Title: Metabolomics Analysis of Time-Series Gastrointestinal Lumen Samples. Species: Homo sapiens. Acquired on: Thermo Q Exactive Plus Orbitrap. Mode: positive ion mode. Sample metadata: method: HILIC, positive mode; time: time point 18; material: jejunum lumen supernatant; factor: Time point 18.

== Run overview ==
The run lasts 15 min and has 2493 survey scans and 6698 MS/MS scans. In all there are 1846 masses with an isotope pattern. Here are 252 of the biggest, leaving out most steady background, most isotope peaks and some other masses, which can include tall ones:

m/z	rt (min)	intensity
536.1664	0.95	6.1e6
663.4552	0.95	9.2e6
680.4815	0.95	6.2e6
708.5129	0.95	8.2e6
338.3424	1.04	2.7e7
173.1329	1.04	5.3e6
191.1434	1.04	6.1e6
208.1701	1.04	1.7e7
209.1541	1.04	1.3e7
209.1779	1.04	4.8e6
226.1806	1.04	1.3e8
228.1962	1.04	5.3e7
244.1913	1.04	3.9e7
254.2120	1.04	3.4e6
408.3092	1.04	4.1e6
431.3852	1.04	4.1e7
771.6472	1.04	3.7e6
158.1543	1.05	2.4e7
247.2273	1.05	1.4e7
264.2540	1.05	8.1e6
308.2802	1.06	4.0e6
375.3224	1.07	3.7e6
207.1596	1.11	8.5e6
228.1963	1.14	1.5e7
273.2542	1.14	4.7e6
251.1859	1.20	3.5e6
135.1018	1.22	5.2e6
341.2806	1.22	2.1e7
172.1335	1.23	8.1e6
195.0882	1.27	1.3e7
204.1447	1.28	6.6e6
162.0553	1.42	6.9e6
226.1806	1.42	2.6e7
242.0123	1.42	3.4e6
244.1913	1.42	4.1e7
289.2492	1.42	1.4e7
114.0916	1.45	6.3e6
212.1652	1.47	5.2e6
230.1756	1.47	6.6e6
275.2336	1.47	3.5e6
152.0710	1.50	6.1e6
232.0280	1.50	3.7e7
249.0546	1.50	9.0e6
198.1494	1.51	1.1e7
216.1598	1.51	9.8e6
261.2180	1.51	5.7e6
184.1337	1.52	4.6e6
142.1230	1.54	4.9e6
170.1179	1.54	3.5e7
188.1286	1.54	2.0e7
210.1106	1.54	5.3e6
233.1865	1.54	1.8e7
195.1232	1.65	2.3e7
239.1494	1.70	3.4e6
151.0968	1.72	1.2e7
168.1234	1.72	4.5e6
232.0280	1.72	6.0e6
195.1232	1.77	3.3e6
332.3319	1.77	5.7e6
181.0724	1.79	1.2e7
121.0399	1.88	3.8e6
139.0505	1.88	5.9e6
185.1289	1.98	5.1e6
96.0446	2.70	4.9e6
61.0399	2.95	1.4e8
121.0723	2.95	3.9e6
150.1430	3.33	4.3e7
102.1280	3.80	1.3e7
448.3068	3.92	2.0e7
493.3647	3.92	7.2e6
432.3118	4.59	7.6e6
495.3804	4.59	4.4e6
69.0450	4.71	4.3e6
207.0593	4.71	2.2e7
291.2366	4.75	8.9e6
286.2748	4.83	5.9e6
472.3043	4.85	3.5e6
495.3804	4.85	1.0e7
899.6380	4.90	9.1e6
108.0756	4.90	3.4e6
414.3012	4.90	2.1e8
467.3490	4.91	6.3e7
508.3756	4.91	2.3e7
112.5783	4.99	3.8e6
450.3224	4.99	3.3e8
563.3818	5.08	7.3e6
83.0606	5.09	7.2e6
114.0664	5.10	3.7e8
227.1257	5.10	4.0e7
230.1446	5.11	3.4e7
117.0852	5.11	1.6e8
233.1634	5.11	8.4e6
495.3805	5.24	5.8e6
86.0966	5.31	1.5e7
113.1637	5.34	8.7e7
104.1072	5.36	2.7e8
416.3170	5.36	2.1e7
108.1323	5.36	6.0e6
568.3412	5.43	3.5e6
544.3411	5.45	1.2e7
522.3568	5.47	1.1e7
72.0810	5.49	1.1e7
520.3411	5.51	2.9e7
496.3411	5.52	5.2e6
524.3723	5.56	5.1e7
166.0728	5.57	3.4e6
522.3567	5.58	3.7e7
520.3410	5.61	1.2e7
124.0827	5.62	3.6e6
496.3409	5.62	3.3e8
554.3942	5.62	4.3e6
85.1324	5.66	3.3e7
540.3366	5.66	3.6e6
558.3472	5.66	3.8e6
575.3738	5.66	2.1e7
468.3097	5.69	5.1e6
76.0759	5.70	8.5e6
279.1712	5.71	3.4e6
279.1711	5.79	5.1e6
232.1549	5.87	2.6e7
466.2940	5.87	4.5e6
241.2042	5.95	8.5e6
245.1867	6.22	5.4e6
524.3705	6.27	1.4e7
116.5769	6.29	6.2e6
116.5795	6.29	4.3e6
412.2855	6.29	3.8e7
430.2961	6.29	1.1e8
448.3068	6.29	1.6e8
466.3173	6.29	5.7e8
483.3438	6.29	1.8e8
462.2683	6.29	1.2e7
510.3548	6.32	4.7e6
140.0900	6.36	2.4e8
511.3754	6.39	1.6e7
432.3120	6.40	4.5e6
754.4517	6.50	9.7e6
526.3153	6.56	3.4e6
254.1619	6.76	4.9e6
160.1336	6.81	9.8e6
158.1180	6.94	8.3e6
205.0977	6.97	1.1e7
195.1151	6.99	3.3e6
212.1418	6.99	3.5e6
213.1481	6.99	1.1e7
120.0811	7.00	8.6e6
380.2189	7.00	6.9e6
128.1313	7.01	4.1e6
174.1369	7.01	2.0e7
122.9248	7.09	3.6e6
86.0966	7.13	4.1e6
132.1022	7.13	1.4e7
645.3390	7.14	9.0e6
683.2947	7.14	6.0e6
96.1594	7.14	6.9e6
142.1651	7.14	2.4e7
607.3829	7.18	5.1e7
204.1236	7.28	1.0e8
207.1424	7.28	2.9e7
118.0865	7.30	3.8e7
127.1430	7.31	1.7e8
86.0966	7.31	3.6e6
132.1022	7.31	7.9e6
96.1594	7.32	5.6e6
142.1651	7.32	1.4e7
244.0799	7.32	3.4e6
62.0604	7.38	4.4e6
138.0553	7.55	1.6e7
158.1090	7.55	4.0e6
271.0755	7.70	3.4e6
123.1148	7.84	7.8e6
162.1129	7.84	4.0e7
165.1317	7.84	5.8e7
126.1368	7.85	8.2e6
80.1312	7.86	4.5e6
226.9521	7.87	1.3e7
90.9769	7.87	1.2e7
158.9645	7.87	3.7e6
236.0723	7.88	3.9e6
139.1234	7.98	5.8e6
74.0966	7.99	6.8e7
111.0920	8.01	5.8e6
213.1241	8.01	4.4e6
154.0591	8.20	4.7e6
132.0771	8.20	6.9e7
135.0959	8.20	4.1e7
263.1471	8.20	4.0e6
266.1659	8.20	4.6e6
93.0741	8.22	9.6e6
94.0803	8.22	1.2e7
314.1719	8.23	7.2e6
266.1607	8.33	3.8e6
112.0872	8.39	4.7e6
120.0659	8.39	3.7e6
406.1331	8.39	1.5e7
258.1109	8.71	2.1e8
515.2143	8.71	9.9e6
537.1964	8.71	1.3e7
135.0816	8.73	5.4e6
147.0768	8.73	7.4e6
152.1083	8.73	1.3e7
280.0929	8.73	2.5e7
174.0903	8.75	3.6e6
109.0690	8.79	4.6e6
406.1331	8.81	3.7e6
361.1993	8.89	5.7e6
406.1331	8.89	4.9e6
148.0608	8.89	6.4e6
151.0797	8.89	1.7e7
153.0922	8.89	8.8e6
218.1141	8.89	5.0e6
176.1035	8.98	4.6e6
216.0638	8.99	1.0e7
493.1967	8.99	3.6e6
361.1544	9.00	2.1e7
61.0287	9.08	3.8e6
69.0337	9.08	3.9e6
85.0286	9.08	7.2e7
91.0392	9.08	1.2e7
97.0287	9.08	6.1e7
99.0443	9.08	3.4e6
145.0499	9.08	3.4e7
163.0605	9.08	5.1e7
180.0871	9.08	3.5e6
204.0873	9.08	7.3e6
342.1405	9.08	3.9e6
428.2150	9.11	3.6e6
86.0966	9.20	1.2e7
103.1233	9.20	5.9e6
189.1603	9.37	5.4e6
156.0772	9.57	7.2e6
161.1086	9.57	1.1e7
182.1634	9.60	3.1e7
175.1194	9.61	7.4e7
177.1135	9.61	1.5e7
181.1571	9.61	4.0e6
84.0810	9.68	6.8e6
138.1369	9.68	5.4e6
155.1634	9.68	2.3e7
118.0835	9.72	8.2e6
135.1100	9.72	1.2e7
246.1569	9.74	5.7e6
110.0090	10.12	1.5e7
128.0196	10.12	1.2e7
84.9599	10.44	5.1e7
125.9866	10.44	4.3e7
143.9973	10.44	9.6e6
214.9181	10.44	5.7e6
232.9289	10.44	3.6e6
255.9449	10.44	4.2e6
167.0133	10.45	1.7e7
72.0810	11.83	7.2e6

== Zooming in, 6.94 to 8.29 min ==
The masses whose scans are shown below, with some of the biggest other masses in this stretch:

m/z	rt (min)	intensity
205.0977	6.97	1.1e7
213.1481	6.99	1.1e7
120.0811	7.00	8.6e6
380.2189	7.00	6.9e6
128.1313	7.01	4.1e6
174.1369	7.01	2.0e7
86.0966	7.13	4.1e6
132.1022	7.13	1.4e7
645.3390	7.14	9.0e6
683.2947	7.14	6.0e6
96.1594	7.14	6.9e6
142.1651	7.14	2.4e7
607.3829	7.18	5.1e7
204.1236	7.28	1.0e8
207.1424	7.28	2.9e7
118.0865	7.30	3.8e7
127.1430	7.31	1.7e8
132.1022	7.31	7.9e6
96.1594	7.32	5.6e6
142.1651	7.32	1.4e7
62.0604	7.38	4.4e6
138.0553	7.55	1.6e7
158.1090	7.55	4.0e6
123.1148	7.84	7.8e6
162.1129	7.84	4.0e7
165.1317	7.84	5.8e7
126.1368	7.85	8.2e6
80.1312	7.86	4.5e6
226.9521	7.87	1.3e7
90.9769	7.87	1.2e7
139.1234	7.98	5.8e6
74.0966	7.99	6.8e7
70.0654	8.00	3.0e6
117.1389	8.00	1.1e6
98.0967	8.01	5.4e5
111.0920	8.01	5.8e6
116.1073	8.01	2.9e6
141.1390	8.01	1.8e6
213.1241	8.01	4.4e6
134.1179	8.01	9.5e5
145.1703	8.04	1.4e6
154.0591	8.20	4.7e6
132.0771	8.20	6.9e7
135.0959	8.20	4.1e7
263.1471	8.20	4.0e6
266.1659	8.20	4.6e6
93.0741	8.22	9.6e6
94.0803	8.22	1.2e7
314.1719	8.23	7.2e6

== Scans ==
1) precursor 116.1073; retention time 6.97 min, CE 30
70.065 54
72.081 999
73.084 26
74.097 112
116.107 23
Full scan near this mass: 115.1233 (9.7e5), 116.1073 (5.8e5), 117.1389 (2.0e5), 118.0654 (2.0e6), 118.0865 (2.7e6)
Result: Ion formula C6H14NO+; adduct and structure open.
Assigned peaks: 70.065 C4H8N+ (loss of C2H6O); 72.081 C4H10N+ (loss of C2H4O); 74.097 C4H12N+ (loss of C2H2O); 116.107 C6H14NO+ (precursor)

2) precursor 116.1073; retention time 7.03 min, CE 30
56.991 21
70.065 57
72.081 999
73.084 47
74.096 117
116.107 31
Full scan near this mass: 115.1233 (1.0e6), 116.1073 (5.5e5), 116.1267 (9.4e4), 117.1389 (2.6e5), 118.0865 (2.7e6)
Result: Ion formula C6H14NO+; adduct and structure open.
Assigned peaks: 70.065 C4H8N+ (loss of C2H6O); 72.081 C4H10N+ (loss of C2H4O); 74.096 C4H12N+ (loss of C2H2O); 116.107 C6H14NO+ (precursor)

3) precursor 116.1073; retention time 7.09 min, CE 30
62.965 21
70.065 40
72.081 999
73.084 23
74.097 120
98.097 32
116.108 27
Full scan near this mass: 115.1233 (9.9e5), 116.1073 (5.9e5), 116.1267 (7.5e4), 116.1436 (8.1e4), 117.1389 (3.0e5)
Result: Ion formula C6H14NO+; adduct and structure open.
Assigned peaks: 72.081 C4H10N+ (loss of C2H4O); 74.097 C4H12N+ (loss of C2H2O); 116.108 C6H14NO+ (precursor)

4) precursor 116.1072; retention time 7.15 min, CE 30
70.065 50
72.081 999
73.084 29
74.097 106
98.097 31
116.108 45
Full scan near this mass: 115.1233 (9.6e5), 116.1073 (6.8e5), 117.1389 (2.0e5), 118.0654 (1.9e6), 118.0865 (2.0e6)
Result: Ion formula C6H14NO+; adduct and structure open.
Assigned peaks: 70.065 C4H8N+ (loss of C2H6O); 72.081 C4H10N+ (loss of C2H4O); 74.097 C4H12N+ (loss of C2H2O); 116.108 C6H14NO+ (precursor)

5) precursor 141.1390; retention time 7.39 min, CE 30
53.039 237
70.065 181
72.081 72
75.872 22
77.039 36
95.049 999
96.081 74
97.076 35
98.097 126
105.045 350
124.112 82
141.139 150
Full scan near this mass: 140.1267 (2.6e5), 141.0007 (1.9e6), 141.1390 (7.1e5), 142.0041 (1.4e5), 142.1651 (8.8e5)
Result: Likely formula C8H16N2 ([M+H]+, ion C8H17N2+). Much of the strong signal is not assigned to this ion. The spectrum may be mixed.

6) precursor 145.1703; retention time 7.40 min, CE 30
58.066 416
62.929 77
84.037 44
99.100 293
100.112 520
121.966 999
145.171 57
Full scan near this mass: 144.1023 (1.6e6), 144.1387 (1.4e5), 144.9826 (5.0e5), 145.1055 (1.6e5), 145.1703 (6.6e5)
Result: Best ion formula, uncertain: C8H21N2+. Much of the strong signal is not assigned to this ion.

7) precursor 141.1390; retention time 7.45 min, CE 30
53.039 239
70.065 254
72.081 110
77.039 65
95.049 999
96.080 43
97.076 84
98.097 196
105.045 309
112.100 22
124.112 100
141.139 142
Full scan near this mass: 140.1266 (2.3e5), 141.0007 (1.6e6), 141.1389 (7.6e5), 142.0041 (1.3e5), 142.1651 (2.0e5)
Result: Likely formula C8H16N2 ([M+H]+, ion C8H17N2+). Much of the strong signal is not assigned to this ion. The spectrum may be mixed.

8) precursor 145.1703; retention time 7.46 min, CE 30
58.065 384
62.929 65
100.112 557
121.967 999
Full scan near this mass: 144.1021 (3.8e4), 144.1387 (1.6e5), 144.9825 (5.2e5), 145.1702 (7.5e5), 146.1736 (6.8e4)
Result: Best ion formula, uncertain: C8H21N2+. Much of the strong signal is not assigned to this ion.

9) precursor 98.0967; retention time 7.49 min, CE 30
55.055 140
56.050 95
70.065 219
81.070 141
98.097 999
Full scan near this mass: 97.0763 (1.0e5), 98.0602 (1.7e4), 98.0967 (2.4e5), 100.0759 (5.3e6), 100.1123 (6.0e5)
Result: Ion formula C6H12N+; adduct and structure open.
Assigned peaks: 55.055 C4H7+ (loss of C2H5N); 56.050 C3H6N+ (loss of C3H6); 70.065 C4H8N+ (loss of C2H4); 81.070 C6H9+ (loss of NH3); 98.097 C6H12N+ (precursor)

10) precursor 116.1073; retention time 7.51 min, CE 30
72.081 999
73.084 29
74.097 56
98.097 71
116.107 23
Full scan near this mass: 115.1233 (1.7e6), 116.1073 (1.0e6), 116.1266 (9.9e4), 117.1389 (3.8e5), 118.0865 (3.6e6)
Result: Ion formula C6H14NO+; adduct and structure open.
Assigned peaks: 72.081 C4H10N+ (loss of C2H4O); 74.097 C4H12N+ (loss of C2H2O); 98.097 C6H12N+ (loss of H2O); 116.107 C6H14NO+ (precursor)

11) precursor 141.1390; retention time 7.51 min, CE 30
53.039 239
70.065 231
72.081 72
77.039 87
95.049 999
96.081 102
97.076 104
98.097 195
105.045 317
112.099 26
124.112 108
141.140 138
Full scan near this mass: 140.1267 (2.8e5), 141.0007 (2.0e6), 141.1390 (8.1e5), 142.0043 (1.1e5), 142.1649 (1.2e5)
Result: Likely formula C8H16N2 ([M+H]+, ion C8H17N2+). Much of the strong signal is not assigned to this ion. The spectrum may be mixed.

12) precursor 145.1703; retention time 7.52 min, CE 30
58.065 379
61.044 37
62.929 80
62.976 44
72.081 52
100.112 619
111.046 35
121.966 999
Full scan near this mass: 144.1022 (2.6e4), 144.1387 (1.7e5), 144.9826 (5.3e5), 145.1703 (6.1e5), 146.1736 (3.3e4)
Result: Likely formula C8H20N2 ([M+H]+, ion C8H21N2+). Much of the strong signal is not assigned to this ion.

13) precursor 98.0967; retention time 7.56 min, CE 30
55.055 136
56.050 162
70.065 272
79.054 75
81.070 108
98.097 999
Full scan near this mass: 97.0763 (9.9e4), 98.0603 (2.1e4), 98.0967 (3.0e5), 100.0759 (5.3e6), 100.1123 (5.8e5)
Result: Ion formula C6H12N+; adduct and structure open.
Assigned peaks: 55.055 C4H7+ (loss of C2H5N); 56.050 C3H6N+ (loss of C3H6); 70.065 C4H8N+ (loss of C2H4); 81.070 C6H9+ (loss of NH3); 98.097 C6H12N+ (precursor)

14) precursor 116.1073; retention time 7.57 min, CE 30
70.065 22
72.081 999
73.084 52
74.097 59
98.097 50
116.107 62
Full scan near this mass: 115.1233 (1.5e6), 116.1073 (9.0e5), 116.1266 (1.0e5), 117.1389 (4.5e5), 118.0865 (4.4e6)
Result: Ion formula C6H14NO+; adduct and structure open.
Assigned peaks: 72.081 C4H10N+ (loss of C2H4O); 74.097 C4H12N+ (loss of C2H2O); 98.097 C6H12N+ (loss of H2O); 116.107 C6H14NO+ (precursor)

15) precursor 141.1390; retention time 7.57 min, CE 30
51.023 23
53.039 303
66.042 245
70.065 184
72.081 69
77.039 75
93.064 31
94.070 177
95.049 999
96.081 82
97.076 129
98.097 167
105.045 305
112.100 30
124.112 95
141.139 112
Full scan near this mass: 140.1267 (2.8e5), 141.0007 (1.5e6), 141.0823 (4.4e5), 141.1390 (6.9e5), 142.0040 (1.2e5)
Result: Likely formula C8H16N2 ([M+H]+, ion C8H17N2+). Much of the strong signal is not assigned to this ion. The spectrum may be mixed.

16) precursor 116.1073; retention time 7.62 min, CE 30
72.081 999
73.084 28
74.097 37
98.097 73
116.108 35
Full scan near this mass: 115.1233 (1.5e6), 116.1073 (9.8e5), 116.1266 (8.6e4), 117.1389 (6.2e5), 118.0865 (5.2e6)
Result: Ion formula C6H14NO+; adduct and structure open.
Assigned peaks: 72.081 C4H10N+ (loss of C2H4O); 98.097 C6H12N+ (loss of H2O); 116.108 C6H14NO+ (precursor)

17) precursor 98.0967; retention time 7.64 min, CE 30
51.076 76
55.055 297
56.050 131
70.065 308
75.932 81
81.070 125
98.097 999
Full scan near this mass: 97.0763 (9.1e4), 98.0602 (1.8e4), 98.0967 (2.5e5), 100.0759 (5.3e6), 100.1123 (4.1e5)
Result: Ion formula C6H12N+; adduct and structure open.
Assigned peaks: 55.055 C4H7+ (loss of C2H5N); 56.050 C3H6N+ (loss of C3H6); 70.065 C4H8N+ (loss of C2H4); 81.070 C6H9+ (loss of NH3); 98.097 C6H12N+ (precursor)

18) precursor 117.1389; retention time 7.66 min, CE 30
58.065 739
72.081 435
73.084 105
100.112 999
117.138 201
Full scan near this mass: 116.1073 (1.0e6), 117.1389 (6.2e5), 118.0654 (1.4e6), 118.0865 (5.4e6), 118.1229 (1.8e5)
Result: Likely formula C6H16N2 ([M+H]+, ion C6H17N2+). Class: Organonitrogen compounds.
Assigned peaks: 58.065 C3H8N+ (loss of C3H9N); 72.081 C4H10N+ (loss of C2H7N); 100.112 C6H14N+ (loss of NH3); 117.138 C6H17N2+ (precursor)

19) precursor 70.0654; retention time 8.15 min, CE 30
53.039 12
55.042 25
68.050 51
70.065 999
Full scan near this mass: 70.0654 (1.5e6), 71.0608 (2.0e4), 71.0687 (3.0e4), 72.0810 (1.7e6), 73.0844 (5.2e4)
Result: Ion formula C4H8N+; adduct and structure open.

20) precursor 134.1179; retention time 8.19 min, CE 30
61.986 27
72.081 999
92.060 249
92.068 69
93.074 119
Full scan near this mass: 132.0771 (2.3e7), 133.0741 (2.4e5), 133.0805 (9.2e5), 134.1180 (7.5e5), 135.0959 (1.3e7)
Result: Likely formula C6H15NO2 ([M+H]+, ion C6H16NO2+).
Assigned peaks: 72.081 C4H10N+ (loss of C2H6O2)

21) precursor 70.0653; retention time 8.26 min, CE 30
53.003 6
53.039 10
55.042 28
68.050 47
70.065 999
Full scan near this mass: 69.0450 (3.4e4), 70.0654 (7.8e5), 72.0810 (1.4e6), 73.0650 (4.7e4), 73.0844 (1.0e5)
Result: Ion formula C4H8N+; adduct and structure open.

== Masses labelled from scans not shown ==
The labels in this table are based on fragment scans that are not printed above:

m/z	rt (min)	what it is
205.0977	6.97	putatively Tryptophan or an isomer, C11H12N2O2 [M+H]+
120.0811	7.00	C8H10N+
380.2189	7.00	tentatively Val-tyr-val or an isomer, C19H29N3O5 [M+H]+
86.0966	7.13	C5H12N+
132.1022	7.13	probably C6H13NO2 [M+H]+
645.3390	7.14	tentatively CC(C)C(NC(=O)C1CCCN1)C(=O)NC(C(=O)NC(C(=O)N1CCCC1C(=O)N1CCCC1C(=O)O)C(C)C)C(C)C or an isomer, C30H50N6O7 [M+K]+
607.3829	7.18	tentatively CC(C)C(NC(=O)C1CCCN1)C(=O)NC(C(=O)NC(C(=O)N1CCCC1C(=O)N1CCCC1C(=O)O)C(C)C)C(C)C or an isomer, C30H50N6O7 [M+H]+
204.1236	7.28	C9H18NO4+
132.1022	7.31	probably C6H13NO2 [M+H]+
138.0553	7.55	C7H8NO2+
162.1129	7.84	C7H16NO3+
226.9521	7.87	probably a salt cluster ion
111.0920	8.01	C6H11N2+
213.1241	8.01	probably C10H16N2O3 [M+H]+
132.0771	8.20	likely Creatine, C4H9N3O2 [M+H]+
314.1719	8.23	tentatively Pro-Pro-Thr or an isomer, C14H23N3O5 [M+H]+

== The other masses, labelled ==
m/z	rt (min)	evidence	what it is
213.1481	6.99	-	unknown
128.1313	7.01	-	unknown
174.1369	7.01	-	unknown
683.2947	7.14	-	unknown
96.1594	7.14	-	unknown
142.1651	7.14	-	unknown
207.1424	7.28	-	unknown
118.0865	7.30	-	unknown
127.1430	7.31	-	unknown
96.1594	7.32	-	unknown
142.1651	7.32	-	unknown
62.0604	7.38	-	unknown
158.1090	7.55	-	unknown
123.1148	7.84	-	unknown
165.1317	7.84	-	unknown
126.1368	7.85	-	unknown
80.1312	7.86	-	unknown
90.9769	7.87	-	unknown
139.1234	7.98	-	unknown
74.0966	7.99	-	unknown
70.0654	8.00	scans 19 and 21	probably C4H8N+
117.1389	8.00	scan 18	probably C6H16N2 [M+H]+
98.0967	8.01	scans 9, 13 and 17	C6H12N+
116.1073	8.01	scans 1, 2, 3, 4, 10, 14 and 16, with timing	probably [M+H-H2O]+ of the molecule that gives 134.1179 (C6H15NO2)
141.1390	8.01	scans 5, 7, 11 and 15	probably C8H16N2 [M+H]+ (the spectrum may be mixed)
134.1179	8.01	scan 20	probably C6H15NO2 [M+H]+
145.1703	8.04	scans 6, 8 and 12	probably C8H20N2 [M+H]+ (the spectrum may be mixed)
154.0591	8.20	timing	probably [M+Na]+ of the molecule that gives 132.0771 (likely Creatine)
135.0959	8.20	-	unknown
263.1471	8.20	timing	probably [2M+H]+ of the molecule that gives 132.0771 (likely Creatine)
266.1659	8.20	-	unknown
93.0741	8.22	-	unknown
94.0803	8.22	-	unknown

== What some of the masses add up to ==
- At 8.01 min, 2 masses probably come from one molecule, C6H15NO2: 134.1179 [M+H]+ and 116.1073 [M+H-H2O]+.
- At 8.20 min, 3 masses probably come from one molecule, likely Creatine (C4H9N3O2): 132.0771 [M+H]+, 154.0591 [M+Na]+ and 263.1471 [2M+H]+.